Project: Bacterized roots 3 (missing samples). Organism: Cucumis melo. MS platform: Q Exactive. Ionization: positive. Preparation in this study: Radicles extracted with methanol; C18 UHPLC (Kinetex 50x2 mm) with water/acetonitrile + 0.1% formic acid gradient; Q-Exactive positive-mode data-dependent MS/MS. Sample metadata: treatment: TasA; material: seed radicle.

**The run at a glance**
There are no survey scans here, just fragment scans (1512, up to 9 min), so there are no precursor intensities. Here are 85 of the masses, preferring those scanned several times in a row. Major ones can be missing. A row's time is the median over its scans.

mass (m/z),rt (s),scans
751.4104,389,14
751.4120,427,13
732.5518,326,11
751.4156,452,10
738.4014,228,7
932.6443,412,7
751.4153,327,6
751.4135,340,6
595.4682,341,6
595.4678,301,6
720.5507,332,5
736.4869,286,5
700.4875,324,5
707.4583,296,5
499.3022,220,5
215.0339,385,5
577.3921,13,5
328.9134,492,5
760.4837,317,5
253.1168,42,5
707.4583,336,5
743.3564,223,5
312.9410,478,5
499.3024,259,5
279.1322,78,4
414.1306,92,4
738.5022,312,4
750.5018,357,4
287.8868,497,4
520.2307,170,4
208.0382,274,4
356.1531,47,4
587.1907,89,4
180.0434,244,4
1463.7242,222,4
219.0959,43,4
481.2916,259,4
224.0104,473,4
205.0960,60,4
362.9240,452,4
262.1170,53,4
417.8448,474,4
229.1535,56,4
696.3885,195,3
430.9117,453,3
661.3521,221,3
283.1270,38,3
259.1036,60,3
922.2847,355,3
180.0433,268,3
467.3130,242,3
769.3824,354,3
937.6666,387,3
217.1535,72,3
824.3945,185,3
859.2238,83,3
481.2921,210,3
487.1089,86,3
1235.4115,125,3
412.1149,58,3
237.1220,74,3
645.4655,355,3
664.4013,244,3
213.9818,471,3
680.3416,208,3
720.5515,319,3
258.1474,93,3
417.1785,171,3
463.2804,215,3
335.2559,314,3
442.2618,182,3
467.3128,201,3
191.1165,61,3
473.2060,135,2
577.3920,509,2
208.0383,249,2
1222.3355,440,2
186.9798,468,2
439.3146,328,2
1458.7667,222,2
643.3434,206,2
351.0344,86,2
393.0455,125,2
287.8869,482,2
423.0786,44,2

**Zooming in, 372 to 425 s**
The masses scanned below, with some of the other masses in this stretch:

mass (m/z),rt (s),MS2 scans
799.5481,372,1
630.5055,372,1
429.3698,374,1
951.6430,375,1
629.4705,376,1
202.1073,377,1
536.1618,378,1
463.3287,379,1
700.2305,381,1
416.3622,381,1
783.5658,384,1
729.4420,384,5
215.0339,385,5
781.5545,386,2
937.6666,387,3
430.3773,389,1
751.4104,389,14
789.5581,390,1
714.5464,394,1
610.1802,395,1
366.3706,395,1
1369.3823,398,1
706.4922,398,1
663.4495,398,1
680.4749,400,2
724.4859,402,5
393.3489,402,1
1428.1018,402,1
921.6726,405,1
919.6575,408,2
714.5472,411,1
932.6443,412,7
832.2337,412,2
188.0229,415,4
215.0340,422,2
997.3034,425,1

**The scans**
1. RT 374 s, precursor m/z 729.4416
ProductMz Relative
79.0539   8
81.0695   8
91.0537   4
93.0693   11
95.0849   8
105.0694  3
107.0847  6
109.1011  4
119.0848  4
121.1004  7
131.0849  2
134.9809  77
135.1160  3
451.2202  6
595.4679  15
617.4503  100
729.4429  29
The ion is C40H67NaO8P+. Estimated probability 0.97. Likely class: Glycerophospholipids.
Annotated peaks:
  79.0539 C6H7+
  81.0695 C6H9+
  93.0693 C7H9+
  95.0849 C7H11+
  107.0847 C8H11+
  121.1004 C9H13+
  134.9809 CH5NaO4P+
  729.4429 C40H67NaO8P+ (precursor)

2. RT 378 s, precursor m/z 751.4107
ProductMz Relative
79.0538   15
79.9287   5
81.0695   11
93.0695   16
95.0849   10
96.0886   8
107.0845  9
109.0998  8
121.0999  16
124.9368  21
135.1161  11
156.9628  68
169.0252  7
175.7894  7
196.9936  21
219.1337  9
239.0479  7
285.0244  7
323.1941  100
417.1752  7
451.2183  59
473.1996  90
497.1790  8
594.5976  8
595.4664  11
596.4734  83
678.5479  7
Small ions: 135.1161 C10H15+, 121.0999 C9H13+, 107.0845 C8H11+, 95.0849 C7H11+, 93.0695 C7H9+, 81.0695 C6H9+, 79.0538 C6H7+.

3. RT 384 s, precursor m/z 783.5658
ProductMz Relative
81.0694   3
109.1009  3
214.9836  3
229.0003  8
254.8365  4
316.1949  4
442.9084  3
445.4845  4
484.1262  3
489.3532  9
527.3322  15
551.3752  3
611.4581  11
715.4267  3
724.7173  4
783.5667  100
Small ions: 109.1009 C8H13+, 81.0694 C6H9+.

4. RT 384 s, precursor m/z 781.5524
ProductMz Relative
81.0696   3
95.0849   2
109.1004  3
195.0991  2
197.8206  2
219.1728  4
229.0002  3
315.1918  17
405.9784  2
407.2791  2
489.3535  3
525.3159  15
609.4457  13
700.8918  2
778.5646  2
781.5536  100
Small ions: 109.1004 C8H13+, 95.0849 C7H11+, 81.0696 C6H9+.

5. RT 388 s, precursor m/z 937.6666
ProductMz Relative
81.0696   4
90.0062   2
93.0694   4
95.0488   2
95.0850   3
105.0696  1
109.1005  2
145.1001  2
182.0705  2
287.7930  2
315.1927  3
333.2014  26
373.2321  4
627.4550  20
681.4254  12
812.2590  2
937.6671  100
Small ions: 145.1001 C11H13+, 109.1005 C8H13+, 105.0696 C8H9+, 95.0850 C7H11+, 95.0488 C6H7O+, 93.0694 C7H9+, 81.0696 C6H9+.

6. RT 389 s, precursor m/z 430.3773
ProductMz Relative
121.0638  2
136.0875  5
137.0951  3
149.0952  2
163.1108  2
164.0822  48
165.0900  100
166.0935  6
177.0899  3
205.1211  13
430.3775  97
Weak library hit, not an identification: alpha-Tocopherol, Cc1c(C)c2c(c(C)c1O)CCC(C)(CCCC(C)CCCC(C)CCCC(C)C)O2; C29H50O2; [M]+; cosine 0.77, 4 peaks.

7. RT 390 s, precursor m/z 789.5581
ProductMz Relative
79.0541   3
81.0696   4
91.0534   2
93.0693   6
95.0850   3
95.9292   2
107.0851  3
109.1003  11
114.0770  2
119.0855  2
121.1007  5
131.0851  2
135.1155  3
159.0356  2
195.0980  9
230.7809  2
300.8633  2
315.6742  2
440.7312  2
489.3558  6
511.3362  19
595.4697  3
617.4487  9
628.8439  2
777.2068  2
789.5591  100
Small ions: 135.1155 C10H15+, 131.0851 C10H11+, 121.1007 C9H13+, 109.1003 C8H13+, 107.0851 C8H11+, 95.0850 C7H11+, 93.0693 C7H9+, 91.0534 C7H7+, 81.0696 C6H9+, 79.0541 C6H7+.

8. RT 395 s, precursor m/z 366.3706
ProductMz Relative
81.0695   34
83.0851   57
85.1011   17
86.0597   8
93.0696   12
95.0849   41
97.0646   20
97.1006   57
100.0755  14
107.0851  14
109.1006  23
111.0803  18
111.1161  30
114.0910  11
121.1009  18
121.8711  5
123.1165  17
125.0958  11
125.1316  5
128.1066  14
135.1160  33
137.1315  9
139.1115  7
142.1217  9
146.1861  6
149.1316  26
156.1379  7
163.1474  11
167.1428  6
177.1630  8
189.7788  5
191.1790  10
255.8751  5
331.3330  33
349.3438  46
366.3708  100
Likely formula C24H47NO ([M+H]+, ion C24H48NO+). Estimated probability 0.92. Likely class: Fatty Acyls.
Annotated peaks:
  81.0695 C6H9+
  83.0851 C6H11+
  85.1011 C6H13+
  86.0597 C4H8NO+
  93.0696 C7H9+
  95.0849 C7H11+
  97.0646 C6H9O+
  97.1006 C7H13+
  100.0755 C5H10NO+
  107.0851 C8H11+
  109.1006 C8H13+
  111.0803 C7H11O+
  111.1161 C8H15+
  114.0910 C6H12NO+
  121.1009 C9H13+
  123.1165 C9H15+
  125.0958 C8H13O+
  125.1316 C9H17+
  128.1066 C7H14NO+
  135.1160 C10H15+
  137.1315 C10H17+
  139.1115 C9H15O+
  142.1217 C8H16NO+
  149.1316 C11H17+
  156.1379 C9H18NO+
  163.1474 C12H19+
  167.1428 C11H19O+
  177.1630 C13H21+
  191.1790 C14H23+
  331.3330 C24H43+ (loss of H2O + NH3)
  349.3438 C24H45O+ (loss of NH3)
  366.3708 C24H48NO+ (precursor)

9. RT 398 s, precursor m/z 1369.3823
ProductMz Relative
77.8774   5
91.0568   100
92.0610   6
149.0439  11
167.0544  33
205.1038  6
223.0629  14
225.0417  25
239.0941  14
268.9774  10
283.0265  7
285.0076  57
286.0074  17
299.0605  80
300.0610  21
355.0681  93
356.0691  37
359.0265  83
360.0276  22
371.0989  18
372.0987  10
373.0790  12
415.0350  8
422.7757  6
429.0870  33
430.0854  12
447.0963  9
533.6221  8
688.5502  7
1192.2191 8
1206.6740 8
Likely siloxane background ion. Estimated probability 0.95.

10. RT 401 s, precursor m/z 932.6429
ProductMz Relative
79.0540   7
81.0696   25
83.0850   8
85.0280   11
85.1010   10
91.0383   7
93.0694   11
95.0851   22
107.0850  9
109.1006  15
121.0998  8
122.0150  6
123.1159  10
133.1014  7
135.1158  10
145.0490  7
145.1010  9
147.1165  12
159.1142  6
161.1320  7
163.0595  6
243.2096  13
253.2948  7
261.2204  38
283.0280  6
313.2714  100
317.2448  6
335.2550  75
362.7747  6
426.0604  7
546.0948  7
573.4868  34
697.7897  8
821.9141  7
Small ions: 161.1320 C12H17+, 147.1165 C11H15+, 145.0490 C6H9O4+, 135.1158 C10H15+, 123.1159 C9H15+, 109.1006 C8H13+, 107.0850 C8H11+, 95.0851 C7H11+, 93.0694 C7H9+, 91.0383 C3H7O3+, 85.1010 C6H13+, 85.0280 C4H5O2+, 83.0850 C6H11+, 81.0696 C6H9+, 79.0540 C6H7+.

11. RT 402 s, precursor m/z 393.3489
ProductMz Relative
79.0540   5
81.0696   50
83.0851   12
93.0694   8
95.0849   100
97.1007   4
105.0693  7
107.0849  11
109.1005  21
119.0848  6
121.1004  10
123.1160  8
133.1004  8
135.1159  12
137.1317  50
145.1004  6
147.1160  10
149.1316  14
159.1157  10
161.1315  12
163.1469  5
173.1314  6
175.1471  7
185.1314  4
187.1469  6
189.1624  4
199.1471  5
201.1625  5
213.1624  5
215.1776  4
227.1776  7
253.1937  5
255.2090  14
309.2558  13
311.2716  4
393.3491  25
Best ion formula, uncertain: C29H45+. Estimated probability 0.87.
Annotated peaks:
  79.0540 C6H7+
  81.0696 C6H9+
  83.0851 C6H11+
  93.0694 C7H9+
  95.0849 C7H11+
  97.1007 C7H13+
  105.0693 C8H9+
  107.0849 C8H11+
  109.1005 C8H13+
  119.0848 C9H11+
  121.1004 C9H13+
  123.1160 C9H15+
  133.1004 C10H13+
  135.1159 C10H15+
  137.1317 C10H17+
  145.1004 C11H13+
  147.1160 C11H15+
  149.1316 C11H17+
  159.1157 C12H15+
  161.1315 C12H17+
  163.1469 C12H19+
  173.1314 C13H17+
  175.1471 C13H19+
  185.1314 C14H17+
  187.1469 C14H19+
  189.1624 C14H21+
  199.1471 C15H19+
  201.1625 C15H21+
  213.1624 C16H21+
  215.1776 C16H23+
  227.1776 C17H23+
  253.1937 C19H25+
  255.2090 C19H27+
  309.2558 C23H33+ (loss of C6H12)
  393.3491 C29H45+ (precursor)

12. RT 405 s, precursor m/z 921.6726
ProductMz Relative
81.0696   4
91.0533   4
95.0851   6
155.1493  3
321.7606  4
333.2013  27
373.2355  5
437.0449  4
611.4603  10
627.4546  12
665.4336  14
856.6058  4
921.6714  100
Small ions: 95.0851 C7H11+, 91.0533 C7H7+, 81.0696 C6H9+.

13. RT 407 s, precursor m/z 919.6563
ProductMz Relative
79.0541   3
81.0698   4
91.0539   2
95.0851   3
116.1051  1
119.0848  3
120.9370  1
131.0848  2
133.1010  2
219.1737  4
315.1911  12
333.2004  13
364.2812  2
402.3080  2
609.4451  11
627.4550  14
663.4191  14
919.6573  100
Small ions: 131.0848 C10H11+, 119.0848 C9H11+, 95.0851 C7H11+, 91.0539 C7H7+, 81.0698 C6H9+, 79.0541 C6H7+.

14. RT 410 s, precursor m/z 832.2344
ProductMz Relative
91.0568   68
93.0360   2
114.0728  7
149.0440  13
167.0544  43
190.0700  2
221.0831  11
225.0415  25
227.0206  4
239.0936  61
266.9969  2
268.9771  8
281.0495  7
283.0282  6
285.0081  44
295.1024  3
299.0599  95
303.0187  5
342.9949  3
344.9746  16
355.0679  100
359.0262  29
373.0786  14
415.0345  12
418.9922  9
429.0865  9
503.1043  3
Likely siloxane background ion. Estimated probability 0.95.

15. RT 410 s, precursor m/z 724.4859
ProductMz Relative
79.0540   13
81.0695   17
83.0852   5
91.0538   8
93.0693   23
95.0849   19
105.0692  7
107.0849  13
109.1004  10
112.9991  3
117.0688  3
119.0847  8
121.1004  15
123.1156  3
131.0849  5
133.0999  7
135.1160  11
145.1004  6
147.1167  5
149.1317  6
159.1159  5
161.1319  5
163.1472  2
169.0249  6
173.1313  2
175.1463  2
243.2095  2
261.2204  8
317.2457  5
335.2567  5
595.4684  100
Best ion formula, uncertain: C40H71NO8P+. Estimated probability 0.86.
Annotated peaks:
  79.0540 C6H7+
  81.0695 C6H9+
  83.0852 C6H11+
  91.0538 C7H7+
  93.0693 C7H9+
  95.0849 C7H11+
  105.0692 C8H9+
  107.0849 C8H11+
  109.1004 C8H13+
  119.0847 C9H11+
  121.1004 C9H13+
  131.0849 C10H11+
  133.0999 C10H13+
  135.1160 C10H15+
  145.1004 C11H13+
  147.1167 C11H15+
  149.1317 C11H17+
  159.1159 C12H15+
  161.1319 C12H17+
  169.0249 C4H10O5P+
  261.2204 C18H29O+
  317.2457 C21H33O2+
  335.2567 C21H35O3+
  595.4684 C39H63O4+

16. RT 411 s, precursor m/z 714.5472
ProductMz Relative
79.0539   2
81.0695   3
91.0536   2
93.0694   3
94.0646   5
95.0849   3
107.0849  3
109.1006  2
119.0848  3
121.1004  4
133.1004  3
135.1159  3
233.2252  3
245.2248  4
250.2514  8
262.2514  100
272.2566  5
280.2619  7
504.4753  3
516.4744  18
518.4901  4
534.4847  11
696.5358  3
A weak lead: HexCer 34:2;O3, C40H75NO9, [M+H]+. Estimated probability 0.63.
Annotated peaks:
  94.0646 C6H8N+
  245.2248 C18H29+
  250.2514 C17H32N+
  262.2514 C18H32N+
  272.2566 C16H34NO2+
  280.2619 C18H34NO+
  516.4744 C34H62NO2+
  534.4847 C34H64NO3+

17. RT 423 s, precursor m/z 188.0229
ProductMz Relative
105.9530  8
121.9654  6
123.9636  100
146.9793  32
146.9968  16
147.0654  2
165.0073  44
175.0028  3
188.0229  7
Reads as iron adduct ion (FeC5H12N2O2+). Estimated probability 0.81.

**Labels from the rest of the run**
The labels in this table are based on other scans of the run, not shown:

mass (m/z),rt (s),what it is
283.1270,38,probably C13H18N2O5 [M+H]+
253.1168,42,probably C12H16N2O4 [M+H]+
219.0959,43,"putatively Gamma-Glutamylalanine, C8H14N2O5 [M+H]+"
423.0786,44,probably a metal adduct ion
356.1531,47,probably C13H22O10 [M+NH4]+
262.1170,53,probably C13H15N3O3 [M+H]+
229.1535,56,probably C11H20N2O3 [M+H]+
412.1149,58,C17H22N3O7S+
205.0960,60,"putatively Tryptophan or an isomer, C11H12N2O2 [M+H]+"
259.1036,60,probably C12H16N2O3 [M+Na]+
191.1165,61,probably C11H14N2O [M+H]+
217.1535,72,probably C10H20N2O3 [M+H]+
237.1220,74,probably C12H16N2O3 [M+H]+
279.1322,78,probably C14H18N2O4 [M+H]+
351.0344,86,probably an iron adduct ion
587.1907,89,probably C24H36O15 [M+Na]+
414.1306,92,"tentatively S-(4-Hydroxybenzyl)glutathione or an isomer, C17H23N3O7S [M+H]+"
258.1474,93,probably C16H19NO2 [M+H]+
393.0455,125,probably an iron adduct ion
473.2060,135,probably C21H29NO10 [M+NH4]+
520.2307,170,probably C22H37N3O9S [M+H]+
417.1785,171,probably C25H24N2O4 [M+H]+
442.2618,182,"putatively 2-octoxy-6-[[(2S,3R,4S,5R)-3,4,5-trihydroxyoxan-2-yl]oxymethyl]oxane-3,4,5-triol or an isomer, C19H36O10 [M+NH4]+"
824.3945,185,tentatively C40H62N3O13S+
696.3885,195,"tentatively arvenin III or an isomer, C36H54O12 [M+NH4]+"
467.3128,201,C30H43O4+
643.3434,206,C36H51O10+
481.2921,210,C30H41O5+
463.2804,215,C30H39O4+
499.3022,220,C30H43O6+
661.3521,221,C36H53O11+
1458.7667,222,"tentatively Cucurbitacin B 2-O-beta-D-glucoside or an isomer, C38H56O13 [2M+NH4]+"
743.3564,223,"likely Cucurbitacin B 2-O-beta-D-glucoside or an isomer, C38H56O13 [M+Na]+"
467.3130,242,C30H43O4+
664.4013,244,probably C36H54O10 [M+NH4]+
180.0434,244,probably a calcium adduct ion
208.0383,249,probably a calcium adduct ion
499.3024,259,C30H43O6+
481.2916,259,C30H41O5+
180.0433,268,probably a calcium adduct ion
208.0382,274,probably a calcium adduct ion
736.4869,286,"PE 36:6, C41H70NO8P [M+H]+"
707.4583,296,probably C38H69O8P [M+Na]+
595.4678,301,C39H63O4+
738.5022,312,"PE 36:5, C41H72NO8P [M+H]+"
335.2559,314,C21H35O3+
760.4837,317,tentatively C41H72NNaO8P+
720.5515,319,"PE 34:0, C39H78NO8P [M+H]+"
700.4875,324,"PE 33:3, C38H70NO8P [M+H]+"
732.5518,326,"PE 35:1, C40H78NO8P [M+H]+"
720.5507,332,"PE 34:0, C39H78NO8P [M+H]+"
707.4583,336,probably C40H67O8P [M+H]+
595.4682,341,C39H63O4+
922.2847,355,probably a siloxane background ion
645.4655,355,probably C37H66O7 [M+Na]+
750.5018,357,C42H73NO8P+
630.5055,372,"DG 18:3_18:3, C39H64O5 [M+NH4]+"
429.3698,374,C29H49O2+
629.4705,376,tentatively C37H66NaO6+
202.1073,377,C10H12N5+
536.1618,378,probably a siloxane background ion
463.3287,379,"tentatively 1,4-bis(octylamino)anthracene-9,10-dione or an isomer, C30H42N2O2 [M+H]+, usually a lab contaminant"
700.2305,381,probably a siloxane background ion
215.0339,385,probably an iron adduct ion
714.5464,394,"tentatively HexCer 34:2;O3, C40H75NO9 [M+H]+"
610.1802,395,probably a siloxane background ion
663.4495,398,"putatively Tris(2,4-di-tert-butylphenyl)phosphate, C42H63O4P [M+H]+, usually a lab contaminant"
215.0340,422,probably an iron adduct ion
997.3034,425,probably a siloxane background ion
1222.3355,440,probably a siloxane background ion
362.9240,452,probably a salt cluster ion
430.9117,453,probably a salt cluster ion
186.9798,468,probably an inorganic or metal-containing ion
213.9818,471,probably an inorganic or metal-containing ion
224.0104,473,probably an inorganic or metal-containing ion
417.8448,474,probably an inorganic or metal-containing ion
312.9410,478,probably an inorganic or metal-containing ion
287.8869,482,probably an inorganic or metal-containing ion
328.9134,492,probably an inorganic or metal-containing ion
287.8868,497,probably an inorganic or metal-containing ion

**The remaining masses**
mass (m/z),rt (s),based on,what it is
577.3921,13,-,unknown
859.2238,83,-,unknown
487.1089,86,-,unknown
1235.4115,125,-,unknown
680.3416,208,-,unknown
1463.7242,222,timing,probably [2M+Na]+ of the molecule that gives 743.3564 (likely Cucurbitacin B 2-O-beta-D-glucoside or an isomer)
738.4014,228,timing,probably [M+NH4]+ of the molecule that gives 743.3564 (likely Cucurbitacin B 2-O-beta-D-glucoside or an isomer)
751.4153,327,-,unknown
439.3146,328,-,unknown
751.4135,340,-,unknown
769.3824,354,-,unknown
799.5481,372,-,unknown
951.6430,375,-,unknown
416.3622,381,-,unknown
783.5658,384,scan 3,unknown
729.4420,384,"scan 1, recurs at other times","C40H67NaO8P+ (perhaps background, or a peak's tail)"
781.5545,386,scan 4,unknown
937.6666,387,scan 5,unknown
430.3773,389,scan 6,unknown
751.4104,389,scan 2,unknown
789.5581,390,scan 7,unknown
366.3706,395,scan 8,probably C24H47NO [M+H]+
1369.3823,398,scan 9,probably a siloxane background ion
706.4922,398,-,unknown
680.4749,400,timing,"probably [M+NH4]+ of the molecule that gives 663.4495 (putatively Tris(2,4-di-tert-butylphenyl)phosphate), usually a lab contaminant"
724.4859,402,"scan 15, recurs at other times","tentatively C40H71NO8P+ (perhaps background, or a peak's tail)"
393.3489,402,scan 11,tentatively C29H45+
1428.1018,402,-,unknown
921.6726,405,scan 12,unknown
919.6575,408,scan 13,unknown
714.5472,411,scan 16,"tentatively HexCer 34:2;O3, C40H75NO9 [M+H]+"
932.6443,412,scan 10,unknown
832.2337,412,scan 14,probably a siloxane background ion
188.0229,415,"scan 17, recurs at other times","probably an iron adduct ion (perhaps background, or a peak's tail)"
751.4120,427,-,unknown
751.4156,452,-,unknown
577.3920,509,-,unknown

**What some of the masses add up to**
- At 223 s, 3 masses probably come from one molecule, likely Cucurbitacin B 2-O-beta-D-glucoside or an isomer (C38H56O13): 743.3564 [M+Na]+, 738.4014 [M+NH4]+ and 1463.7242 [2M+Na]+.
- At 398 s, 2 masses probably come from one molecule, putatively Tris(2,4-di-tert-butylphenyl)phosphate (C42H63O4P), usually a lab contaminant: 663.4495 [M+H]+ and 680.4749 [M+NH4]+.